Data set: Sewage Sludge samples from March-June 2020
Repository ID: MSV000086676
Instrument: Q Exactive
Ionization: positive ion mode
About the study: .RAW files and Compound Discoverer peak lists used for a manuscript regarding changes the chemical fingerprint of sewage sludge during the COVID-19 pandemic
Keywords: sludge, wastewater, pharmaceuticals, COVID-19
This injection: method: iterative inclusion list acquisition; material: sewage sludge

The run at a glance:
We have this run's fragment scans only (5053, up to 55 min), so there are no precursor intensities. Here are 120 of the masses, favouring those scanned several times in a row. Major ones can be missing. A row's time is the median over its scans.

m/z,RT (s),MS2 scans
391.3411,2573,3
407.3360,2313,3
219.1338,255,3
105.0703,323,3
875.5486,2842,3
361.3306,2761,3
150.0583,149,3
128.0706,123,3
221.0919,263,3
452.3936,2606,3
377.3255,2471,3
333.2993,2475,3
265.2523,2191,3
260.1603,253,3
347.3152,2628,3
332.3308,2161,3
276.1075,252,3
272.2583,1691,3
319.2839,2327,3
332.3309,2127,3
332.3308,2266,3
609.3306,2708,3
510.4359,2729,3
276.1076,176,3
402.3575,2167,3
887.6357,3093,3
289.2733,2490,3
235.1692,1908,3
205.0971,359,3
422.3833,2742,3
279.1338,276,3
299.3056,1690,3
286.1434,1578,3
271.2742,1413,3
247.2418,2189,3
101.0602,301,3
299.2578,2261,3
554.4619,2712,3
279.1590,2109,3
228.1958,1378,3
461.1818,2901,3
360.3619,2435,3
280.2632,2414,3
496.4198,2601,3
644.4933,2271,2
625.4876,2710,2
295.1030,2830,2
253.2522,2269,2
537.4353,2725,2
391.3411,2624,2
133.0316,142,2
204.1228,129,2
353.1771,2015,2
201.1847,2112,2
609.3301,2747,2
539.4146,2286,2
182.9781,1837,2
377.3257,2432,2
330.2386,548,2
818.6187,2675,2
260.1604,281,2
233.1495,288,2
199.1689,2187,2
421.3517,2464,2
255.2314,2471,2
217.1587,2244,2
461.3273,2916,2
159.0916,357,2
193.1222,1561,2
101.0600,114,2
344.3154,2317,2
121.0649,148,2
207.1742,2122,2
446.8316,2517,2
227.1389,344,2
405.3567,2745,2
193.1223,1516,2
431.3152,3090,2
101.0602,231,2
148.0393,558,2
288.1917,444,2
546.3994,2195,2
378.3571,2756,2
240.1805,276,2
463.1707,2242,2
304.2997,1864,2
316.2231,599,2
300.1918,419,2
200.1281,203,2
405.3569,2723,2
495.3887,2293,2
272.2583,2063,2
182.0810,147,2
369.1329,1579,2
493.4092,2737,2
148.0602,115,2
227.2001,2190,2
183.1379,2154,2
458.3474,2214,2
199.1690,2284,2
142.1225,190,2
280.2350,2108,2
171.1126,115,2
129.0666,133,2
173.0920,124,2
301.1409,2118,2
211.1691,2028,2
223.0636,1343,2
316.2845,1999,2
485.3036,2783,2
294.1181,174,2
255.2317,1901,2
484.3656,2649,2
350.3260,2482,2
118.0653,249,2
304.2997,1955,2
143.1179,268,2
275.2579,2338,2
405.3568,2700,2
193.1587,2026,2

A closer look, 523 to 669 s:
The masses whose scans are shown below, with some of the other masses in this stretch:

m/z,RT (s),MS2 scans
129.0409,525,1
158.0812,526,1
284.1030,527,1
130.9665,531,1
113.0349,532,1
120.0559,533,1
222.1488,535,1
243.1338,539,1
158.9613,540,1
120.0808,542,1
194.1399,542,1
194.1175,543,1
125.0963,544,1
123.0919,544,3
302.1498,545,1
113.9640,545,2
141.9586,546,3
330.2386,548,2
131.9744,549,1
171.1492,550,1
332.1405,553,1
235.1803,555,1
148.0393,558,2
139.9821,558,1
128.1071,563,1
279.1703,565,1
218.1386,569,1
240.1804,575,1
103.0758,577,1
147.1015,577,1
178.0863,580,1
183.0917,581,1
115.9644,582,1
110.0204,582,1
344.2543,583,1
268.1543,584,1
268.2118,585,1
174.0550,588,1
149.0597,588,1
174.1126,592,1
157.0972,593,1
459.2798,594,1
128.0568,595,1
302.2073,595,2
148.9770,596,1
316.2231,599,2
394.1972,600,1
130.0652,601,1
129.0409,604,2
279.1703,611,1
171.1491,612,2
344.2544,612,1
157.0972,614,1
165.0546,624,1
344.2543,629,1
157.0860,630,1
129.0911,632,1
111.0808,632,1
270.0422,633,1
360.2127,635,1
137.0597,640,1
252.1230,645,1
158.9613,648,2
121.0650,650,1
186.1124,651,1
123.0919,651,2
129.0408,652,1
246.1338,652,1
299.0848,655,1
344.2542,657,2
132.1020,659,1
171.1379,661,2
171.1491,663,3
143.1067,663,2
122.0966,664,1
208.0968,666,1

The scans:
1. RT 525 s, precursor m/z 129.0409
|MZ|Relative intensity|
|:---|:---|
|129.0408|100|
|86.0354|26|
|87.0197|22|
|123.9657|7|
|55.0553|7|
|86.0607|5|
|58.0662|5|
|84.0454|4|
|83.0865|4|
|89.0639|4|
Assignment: [M+H]+ of C3H4N4O2; a weak lead is Terbuthylazine-TP MT24 (LM1), Nc1nc(O)nc(O)n1 or something close to it.

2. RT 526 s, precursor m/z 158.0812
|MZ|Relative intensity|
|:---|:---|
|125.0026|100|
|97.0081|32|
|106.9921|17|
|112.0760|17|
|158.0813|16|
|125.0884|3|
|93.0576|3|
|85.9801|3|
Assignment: C7H12NO3+; most likely C7H11NO3 as [M+H]+. No structure assigned. Much of the strong signal is not assigned to this ion.

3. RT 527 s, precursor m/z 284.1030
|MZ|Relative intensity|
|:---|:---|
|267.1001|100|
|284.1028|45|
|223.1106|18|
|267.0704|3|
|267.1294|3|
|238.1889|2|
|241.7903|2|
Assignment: Ion formula probably C15H14N3O3+. This scan alone may not settle the call.

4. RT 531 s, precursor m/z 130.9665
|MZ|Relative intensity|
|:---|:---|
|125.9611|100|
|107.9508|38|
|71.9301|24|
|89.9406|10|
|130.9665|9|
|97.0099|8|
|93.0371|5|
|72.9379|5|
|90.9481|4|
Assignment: Reads as inorganic or metal-containing ion. Confidence 0.80.

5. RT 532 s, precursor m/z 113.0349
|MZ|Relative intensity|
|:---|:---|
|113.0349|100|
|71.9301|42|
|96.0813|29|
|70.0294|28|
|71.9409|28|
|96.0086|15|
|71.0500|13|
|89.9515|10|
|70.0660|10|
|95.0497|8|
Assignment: Ion formula probably C4H5N2O2+.

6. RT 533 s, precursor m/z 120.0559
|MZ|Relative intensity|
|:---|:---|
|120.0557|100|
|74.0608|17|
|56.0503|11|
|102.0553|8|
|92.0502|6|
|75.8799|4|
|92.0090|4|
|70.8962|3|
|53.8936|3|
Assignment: Ion formula C6H6N3+; adduct and structure open.

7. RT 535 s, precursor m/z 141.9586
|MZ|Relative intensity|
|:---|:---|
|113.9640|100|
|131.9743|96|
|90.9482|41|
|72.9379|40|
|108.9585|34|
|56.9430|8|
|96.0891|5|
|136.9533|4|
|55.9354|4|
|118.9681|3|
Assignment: Reads as inorganic or metal-containing ion. Confidence 0.80.

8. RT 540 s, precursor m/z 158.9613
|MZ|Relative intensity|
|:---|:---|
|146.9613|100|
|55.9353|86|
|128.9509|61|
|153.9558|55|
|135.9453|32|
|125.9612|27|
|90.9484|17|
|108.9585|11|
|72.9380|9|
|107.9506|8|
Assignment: Reads as salt cluster ion. Confidence 0.80.

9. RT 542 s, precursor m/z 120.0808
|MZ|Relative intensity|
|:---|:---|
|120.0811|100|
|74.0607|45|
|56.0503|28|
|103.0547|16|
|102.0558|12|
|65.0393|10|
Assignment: Ion formula C8H10N+; adduct and structure open.

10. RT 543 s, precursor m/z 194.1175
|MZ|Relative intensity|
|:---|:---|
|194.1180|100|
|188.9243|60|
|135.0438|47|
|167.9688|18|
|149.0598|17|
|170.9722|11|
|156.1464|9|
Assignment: Ion formula C11H16NO2+; adduct and structure open.

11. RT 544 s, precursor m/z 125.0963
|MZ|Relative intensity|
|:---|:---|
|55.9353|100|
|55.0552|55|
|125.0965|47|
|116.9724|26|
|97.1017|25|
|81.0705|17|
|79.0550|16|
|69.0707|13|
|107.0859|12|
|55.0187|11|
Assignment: Ion formula C8H13O+; adduct and structure open. Confidence 0.95.
Assigned peaks:
- m/z 55.0187 C3H3O+
- m/z 55.0552 C4H7+
- m/z 69.0707 C5H9+
- m/z 79.0550 C6H7+
- m/z 81.0705 C6H9+
- m/z 97.1017 C7H13+
- m/z 107.0859 C8H11+
- m/z 125.0965 precursor

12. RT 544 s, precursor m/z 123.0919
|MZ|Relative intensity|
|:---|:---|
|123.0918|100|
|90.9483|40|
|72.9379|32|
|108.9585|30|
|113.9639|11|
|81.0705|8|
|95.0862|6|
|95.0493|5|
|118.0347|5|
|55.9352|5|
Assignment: Ion formula probably C7H11N2+. This spectrum alone may not be enough to confirm it. Much of the strong signal is not assigned to this ion.

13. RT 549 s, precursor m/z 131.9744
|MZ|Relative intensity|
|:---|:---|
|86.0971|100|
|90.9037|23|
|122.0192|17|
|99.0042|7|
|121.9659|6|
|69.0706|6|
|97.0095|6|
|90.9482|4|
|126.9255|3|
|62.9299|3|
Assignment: Unassigned.

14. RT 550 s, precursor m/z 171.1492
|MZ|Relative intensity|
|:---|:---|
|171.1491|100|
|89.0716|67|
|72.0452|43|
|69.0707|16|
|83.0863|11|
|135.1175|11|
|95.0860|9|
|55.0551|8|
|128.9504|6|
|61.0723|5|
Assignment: [M+H]+ of C9H18N2O; best candidate, uncertain: 3-Cyclohexyl-1,1-dimethylurea, CN(C)C(=O)NC1CCCCC1. Confidence 0.60.
Assigned peaks:
- m/z 55.0551 C4H7+
- m/z 69.0707 C5H9+
- m/z 72.0452 C3H6NO+
- m/z 83.0863 C6H11+
- m/z 89.0716 C3H9N2O+
- m/z 95.0860 C7H11+
- m/z 171.1491 precursor
Structure candidates for C9H18N2O [M+H]+, most likely first:
- 3-Cyclohexyl-1,1-dimethylurea, CN(C)C(=O)NC1CCCCC1, p=0.60
- other, p=0.40

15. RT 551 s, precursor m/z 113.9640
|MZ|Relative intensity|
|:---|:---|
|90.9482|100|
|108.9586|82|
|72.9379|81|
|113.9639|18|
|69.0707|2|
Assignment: Likely iron adduct ion: FeC2H4NO+. Confidence 0.97.

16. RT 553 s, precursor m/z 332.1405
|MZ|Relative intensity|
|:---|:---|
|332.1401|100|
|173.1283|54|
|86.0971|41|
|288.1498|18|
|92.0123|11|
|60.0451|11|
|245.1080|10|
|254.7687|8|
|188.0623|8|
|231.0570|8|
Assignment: C17H19FN3O3+; most likely C17H18FN3O3 as [M+H]+. No structure assigned.

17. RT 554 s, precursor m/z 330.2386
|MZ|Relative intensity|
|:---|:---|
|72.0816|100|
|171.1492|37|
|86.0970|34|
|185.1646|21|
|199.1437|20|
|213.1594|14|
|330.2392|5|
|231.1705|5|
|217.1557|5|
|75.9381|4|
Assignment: [M+H]+ of C16H31N3O4; a weak lead is Val-Val-Ile, CCC(C)C(NC(=O)C(NC(=O)C(N)C(C)C)C(C)C)C(=O)O or something close to it. Confidence 0.53.
Assigned peaks:
- m/z 72.0816 C4H10N+
- m/z 86.0970 C5H12N+
- m/z 171.1492 C9H19N2O+
- m/z 185.1646 C10H21N2O+
- m/z 217.1557 C10H21N2O3+
- m/z 231.1705 C11H23N2O3+
- m/z 330.2392 precursor
Structure candidates for C16H31N3O4 [M+H]+, most likely first:
- Val-Val-Ile, CCC(C)C(NC(=O)C(NC(=O)C(N)C(C)C)C(C)C)C(=O)O, p=0.21
- Val-Ile-Val, CCC(C)C(NC(=O)C(N)C(C)C)C(=O)NC(C(=O)O)C(C)C, p=0.13
- other, p=0.66

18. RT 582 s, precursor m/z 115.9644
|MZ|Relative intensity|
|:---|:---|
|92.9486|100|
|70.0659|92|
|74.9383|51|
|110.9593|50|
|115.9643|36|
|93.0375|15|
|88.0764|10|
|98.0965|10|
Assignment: Reads as inorganic or metal-containing ion. Confidence 0.80.

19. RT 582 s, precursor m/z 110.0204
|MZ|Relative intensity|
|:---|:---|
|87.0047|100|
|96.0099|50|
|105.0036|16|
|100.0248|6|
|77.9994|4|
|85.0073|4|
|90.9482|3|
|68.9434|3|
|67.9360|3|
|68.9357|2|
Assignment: Reads as inorganic or metal-containing ion. Confidence 0.92.

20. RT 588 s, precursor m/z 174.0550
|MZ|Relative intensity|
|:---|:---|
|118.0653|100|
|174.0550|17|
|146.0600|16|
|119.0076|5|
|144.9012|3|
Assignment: C10H8NO2+; most likely C10H7NO2 as [M+H]+. No structure assigned. Confidence 0.89.
Assigned peaks:
- m/z 118.0653 C8H8N+
- m/z 146.0600 C9H8NO+
- m/z 174.0550 precursor
Structure candidates for C10H7NO2 [M+H]+, most likely first:
- 2-aminonaphthalene-1,4-dione, NC1=CC(=O)c2ccccc2C1=O, p=0.22
- other, p=0.78

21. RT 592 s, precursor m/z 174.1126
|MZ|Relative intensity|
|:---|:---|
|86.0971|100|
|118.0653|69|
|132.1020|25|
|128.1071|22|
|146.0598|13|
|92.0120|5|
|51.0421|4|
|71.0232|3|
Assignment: [M+H]+ of C8H15NO3; a weak lead is N-acetyl-l-leucine, CC(=O)NC(CC(C)C)C(=O)O or something close to it. Confidence 0.55.
Assigned peaks:
- m/z 86.0971 C5H12N+
- m/z 128.1071 C7H14NO+
- m/z 132.1020 C6H14NO2+

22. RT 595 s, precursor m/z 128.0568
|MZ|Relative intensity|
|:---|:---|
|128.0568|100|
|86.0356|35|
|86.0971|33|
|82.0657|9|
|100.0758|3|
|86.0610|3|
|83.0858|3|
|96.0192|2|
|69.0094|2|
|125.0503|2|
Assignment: Ion formula probably C3H6N5O+. This scan alone may not settle the call.

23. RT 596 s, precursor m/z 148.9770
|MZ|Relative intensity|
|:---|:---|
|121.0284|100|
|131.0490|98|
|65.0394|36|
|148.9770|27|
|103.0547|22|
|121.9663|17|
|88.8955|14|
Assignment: Reads as inorganic or metal-containing ion. This scan alone may not settle the call. Confidence 0.70.

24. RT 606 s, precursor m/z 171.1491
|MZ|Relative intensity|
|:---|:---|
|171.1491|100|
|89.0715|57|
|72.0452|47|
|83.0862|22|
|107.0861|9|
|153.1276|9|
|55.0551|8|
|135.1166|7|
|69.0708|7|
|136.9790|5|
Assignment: C9H19N2O+; most likely C9H18N2O as [M+H]+. No structure assigned. Confidence 0.87.
Assigned peaks:
- m/z 55.0551 C4H7+
- m/z 69.0708 C5H9+
- m/z 72.0452 C3H6NO+
- m/z 83.0862 C6H11+
- m/z 89.0715 C3H9N2O+
- m/z 107.0861 C8H11+
- m/z 171.1491 precursor
Structure candidates for C9H18N2O [M+H]+, most likely first:
- 3-Cyclohexyl-1,1-dimethylurea, CN(C)C(=O)NC1CCCCC1, p=0.27
- other, p=0.73

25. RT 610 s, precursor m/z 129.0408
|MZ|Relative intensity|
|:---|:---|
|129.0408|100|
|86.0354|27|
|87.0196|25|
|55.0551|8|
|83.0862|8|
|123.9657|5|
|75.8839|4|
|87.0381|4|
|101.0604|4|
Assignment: [M+H]+ of C3H4N4O2; a weak lead is Terbuthylazine-TP MT24 (LM1), Nc1nc(O)nc(O)n1 or something close to it. Confidence 0.64.
Assigned peaks:
- m/z 87.0196 C2H3N2O2+
- m/z 129.0408 precursor
Structure candidates for C3H4N4O2 [M+H]+, most likely first:
- Terbuthylazine-TP MT24 (LM1), Nc1nc(O)nc(O)n1, p=0.45
- N=c1nc(O)ncn1O (in silico), p=0.03
- other, p=0.52

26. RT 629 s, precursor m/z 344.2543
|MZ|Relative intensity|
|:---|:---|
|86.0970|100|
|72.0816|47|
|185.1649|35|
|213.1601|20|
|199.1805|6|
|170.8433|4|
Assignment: C17H34N3O4+; most likely C17H33N3O4 as [M+H]+. No structure assigned. Confidence 0.98. Class: Polypeptides.
Assigned peaks:
- m/z 72.0816 C4H10N+
- m/z 86.0970 C5H12N+
- m/z 185.1649 C10H21N2O+
- m/z 199.1805 C11H23N2O+
- m/z 213.1601 C11H21N2O2+
Structure candidates for C17H33N3O4 [M+H]+, most likely first:
- Val-Ile-Ile, CCC(C)C(NC(=O)C(NC(=O)C(N)C(C)C)C(C)CC)C(=O)O, p=0.06
- Val-Ile-Leu, CCC(C)C(NC(=O)C(N)C(C)C)C(=O)NC(CC(C)C)C(=O)O, p=0.04
- Val-Leu-Ile, CCC(C)C(NC(=O)C(CC(C)C)NC(=O)C(N)C(C)C)C(=O)O, p=0.03
- other, p=0.87

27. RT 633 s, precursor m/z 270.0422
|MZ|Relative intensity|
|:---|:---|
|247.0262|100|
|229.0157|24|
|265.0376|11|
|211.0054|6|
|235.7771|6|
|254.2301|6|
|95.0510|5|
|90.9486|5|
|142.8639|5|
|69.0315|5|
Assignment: Reads as metal adduct ion. Confidence 0.51.

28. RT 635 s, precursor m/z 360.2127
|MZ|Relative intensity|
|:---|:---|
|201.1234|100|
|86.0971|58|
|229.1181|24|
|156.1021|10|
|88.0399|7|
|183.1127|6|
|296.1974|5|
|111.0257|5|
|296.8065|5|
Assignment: C16H30N3O6+; most likely C16H29N3O6 as [M+H]+. No structure assigned. Confidence 0.97.
Assigned peaks:
- m/z 86.0971 C5H12N+
- m/z 88.0399 C3H6NO2+
- m/z 156.1021 C8H14NO2+
- m/z 183.1127 C9H15N2O2+
- m/z 201.1234 C9H17N2O3+
- m/z 229.1181 C10H17N2O4+
- m/z 296.1974 C15H26N3O3+
Structure candidates for C16H29N3O6 [M+H]+, most likely first:
- Asp-Ile-Ile, CCC(C)C(NC(=O)C(NC(=O)C(N)CC(=O)O)C(C)CC)C(=O)O, p=0.11
- Asp-Leu-Ile, CCC(C)C(NC(=O)C(CC(C)C)NC(=O)C(N)CC(=O)O)C(=O)O, p=0.08
- Asp-Leu-Leu, CC(C)CC(NC(=O)C(CC(C)C)NC(=O)C(N)CC(=O)O)C(=O)O, p=0.07
- Asp-Ile-Leu, CCC(C)C(NC(=O)C(N)CC(=O)O)C(=O)NC(CC(C)C)C(=O)O, p=0.07
- other, p=0.67

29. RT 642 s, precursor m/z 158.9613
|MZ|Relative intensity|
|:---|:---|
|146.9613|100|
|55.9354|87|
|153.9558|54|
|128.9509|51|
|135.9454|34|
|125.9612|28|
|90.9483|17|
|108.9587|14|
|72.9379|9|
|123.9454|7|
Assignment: Reads as salt cluster ion. Confidence 0.80.

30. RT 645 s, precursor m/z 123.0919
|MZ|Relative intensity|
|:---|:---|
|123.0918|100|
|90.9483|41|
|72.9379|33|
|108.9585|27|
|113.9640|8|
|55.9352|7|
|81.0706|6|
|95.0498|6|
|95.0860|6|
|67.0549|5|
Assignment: Ion formula probably C7H11N2+. This spectrum alone may not be enough to confirm it. Much of the strong signal is not assigned to this ion.

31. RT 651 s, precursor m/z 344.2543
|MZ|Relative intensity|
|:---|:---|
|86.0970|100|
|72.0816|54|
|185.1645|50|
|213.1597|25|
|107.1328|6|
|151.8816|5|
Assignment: C17H34N3O4+; most likely C17H33N3O4 as [M+H]+. No structure assigned. Confidence 0.98.
Assigned peaks:
- m/z 72.0816 C4H10N+
- m/z 86.0970 C5H12N+
- m/z 185.1645 C10H21N2O+
- m/z 213.1597 C11H21N2O2+
Structure candidates for C17H33N3O4 [M+H]+, most likely first:
- Val-Ile-Ile, CCC(C)C(NC(=O)C(NC(=O)C(N)C(C)C)C(C)CC)C(=O)O, p=0.06
- Val-Ile-Leu, CCC(C)C(NC(=O)C(N)C(C)C)C(=O)NC(CC(C)C)C(=O)O, p=0.04
- Val-Leu-Ile, CCC(C)C(NC(=O)C(CC(C)C)NC(=O)C(N)C(C)C)C(=O)O, p=0.03
- other, p=0.87

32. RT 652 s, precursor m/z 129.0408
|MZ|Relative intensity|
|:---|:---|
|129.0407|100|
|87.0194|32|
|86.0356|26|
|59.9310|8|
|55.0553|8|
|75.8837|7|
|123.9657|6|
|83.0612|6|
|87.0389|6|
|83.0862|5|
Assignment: [M+H]+ of C3H4N4O2; a weak lead is Terbuthylazine-TP MT24 (LM1), Nc1nc(O)nc(O)n1 or something close to it.

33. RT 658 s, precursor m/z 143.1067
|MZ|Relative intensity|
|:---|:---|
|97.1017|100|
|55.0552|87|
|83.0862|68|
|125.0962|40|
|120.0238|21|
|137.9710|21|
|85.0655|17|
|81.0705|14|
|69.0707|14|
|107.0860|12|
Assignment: [M+H]+ of C8H14O2; best candidate, uncertain: gamma-Octanolactone, CCCCC1CCC(=O)O1. Confidence 0.51. Class: Lactones.
Assigned peaks:
- m/z 55.0552 C4H7+
- m/z 69.0707 C5H9+
- m/z 81.0705 C6H9+
- m/z 83.0862 C6H11+
- m/z 85.0655 C5H9O+
- m/z 97.1017 C7H13+
- m/z 107.0860 C8H11+
- m/z 125.0962 C8H13O+
Structure candidates for C8H14O2 [M+H]+, most likely first:
- gamma-Octanolactone, CCCCC1CCC(=O)O1, p=0.51
- CCCC1CCCC(=O)O1, p=0.17
- other, p=0.32

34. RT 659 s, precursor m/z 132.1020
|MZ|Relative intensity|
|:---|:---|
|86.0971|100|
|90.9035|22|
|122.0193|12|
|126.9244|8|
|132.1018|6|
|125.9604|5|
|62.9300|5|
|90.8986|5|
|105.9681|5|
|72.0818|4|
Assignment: [M+H]+ of C6H13NO2; a weak lead is Leucine, CC(C)CC(N)C(=O)O or something close to it. Confidence 0.55.
Assigned peaks:
- m/z 72.0818 C4H10N+
- m/z 86.0971 C5H12N+
- m/z 132.1018 precursor

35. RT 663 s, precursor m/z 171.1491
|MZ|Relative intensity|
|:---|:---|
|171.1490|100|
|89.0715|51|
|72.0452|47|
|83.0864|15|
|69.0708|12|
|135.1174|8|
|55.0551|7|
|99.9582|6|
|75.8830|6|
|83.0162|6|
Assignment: C9H19N2O+; most likely C9H18N2O as [M+H]+. No structure assigned. Confidence 0.87.
Assigned peaks:
- m/z 55.0551 C4H7+
- m/z 69.0708 C5H9+
- m/z 72.0452 C3H6NO+
- m/z 83.0864 C6H11+
- m/z 89.0715 C3H9N2O+
- m/z 171.1490 precursor
Structure candidates for C9H18N2O [M+H]+, most likely first:
- 3-Cyclohexyl-1,1-dimethylurea, CN(C)C(=O)NC1CCCCC1, p=0.27
- other, p=0.73

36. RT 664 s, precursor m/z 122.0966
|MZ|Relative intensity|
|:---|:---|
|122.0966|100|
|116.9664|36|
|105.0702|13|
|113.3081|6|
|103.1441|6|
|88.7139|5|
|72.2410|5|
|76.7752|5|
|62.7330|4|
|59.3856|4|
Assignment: Ion formula probably C8H12N+.

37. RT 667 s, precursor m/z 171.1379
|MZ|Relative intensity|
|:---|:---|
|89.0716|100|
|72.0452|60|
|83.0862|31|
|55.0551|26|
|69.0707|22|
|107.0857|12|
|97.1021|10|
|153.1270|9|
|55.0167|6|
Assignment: C10H19O2+; most likely C10H18O2 as [M+H]+. No structure assigned.

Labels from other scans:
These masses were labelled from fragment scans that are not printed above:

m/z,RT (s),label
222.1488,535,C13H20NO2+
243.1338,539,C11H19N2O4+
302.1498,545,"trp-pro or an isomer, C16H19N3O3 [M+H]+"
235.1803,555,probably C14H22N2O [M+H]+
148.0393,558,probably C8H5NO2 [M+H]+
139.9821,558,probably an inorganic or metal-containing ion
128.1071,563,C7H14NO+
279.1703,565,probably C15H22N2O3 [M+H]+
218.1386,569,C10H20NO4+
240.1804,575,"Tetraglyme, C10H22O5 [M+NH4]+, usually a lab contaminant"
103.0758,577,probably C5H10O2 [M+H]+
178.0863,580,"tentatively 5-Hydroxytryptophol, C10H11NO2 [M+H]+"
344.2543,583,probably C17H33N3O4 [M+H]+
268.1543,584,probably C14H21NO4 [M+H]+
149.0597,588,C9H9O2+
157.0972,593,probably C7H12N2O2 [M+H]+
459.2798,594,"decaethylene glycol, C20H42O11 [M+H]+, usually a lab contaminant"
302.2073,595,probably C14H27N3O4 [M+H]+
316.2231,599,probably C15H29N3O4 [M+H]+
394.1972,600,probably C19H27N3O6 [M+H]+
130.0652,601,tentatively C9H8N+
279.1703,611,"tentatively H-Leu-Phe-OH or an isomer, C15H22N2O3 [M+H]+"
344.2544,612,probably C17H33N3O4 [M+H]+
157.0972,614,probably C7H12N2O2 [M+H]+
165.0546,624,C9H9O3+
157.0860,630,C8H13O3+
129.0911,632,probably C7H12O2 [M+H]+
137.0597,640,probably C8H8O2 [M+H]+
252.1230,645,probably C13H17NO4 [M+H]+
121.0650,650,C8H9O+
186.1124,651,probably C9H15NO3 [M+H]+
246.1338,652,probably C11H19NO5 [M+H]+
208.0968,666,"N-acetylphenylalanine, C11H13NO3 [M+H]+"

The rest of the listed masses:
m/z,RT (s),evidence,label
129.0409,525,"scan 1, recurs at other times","tentatively Terbuthylazine-TP MT24 (LM1) or an isomer, C3H4N4O2 [M+H]+ (perhaps background, or a peak's tail)"
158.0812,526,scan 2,probably C7H11NO3 [M+H]+ (the spectrum may be mixed)
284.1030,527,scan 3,tentatively C15H14N3O3+
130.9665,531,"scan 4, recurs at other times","probably an inorganic or metal-containing ion (perhaps background, or a peak's tail)"
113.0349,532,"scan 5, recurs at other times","tentatively C4H5N2O2+ (perhaps background, or a peak's tail)"
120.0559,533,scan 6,probably C6H6N3+
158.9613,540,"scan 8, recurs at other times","probably a salt cluster ion (perhaps background, or a peak's tail)"
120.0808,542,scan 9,probably C8H10N+
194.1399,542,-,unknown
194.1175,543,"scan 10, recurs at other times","probably C11H16NO2+ (perhaps background, or a peak's tail)"
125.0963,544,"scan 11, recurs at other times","C8H13O+ (perhaps background, or a peak's tail)"
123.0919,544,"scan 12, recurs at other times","tentatively C7H11N2+ (the spectrum may be mixed) (perhaps background, or a peak's tail)"
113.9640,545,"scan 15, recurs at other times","probably an iron adduct ion (perhaps background, or a peak's tail)"
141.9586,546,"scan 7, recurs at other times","probably an inorganic or metal-containing ion (perhaps background, or a peak's tail)"
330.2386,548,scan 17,"tentatively Val-Val-Ile or an isomer, C16H31N3O4 [M+H]+"
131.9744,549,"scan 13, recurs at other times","unknown (perhaps background, or a peak's tail)"
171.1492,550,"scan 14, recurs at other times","tentatively 3-Cyclohexyl-1,1-dimethylurea, C9H18N2O [M+H]+ (perhaps background, or a peak's tail)"
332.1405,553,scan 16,probably C17H18FN3O3 [M+H]+
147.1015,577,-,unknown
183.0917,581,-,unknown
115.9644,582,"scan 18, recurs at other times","probably an inorganic or metal-containing ion (perhaps background, or a peak's tail)"
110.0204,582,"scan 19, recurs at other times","probably an inorganic or metal-containing ion (perhaps background, or a peak's tail)"
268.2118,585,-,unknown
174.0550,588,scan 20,probably C10H7NO2 [M+H]+
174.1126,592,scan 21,"tentatively N-acetyl-l-leucine or an isomer, C8H15NO3 [M+H]+"
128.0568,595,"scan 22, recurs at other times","tentatively C3H6N5O+ (perhaps background, or a peak's tail)"
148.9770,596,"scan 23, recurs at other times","probably an inorganic or metal-containing ion (perhaps background, or a peak's tail)"
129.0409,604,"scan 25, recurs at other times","tentatively Terbuthylazine-TP MT24 (LM1) or an isomer, C3H4N4O2 [M+H]+ (perhaps background, or a peak's tail)"
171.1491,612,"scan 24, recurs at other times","probably C9H18N2O [M+H]+ (perhaps background, or a peak's tail)"
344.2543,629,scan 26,probably C17H33N3O4 [M+H]+
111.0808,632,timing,probably [M+H-H2O]+ of the molecule that gives 129.0911 (C7H12O2)
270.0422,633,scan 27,probably a metal adduct ion
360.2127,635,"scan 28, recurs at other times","probably C16H29N3O6 [M+H]+ (perhaps background, or a peak's tail)"
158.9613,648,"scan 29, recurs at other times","probably a salt cluster ion (perhaps background, or a peak's tail)"
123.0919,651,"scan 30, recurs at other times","tentatively C7H11N2+ (the spectrum may be mixed) (perhaps background, or a peak's tail)"
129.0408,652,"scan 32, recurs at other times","tentatively Terbuthylazine-TP MT24 (LM1) or an isomer, C3H4N4O2 [M+H]+ (perhaps background, or a peak's tail)"
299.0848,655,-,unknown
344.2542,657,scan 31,probably C17H33N3O4 [M+H]+
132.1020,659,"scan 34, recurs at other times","tentatively Leucine or an isomer, C6H13NO2 [M+H]+ (perhaps background, or a peak's tail)"
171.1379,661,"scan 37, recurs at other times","probably C10H18O2 [M+H]+ (perhaps background, or a peak's tail)"
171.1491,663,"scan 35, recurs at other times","probably C9H18N2O [M+H]+ (perhaps background, or a peak's tail)"
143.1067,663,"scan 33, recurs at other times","tentatively gamma-Octanolactone, C8H14O2 [M+H]+ (perhaps background, or a peak's tail)"
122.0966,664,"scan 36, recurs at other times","tentatively C8H12N+ (perhaps background, or a peak's tail)"

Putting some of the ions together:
- At 632 s, 2 masses probably come from one molecule, C7H12O2: 129.0911 [M+H]+ and 111.0808 [M+H-H2O]+.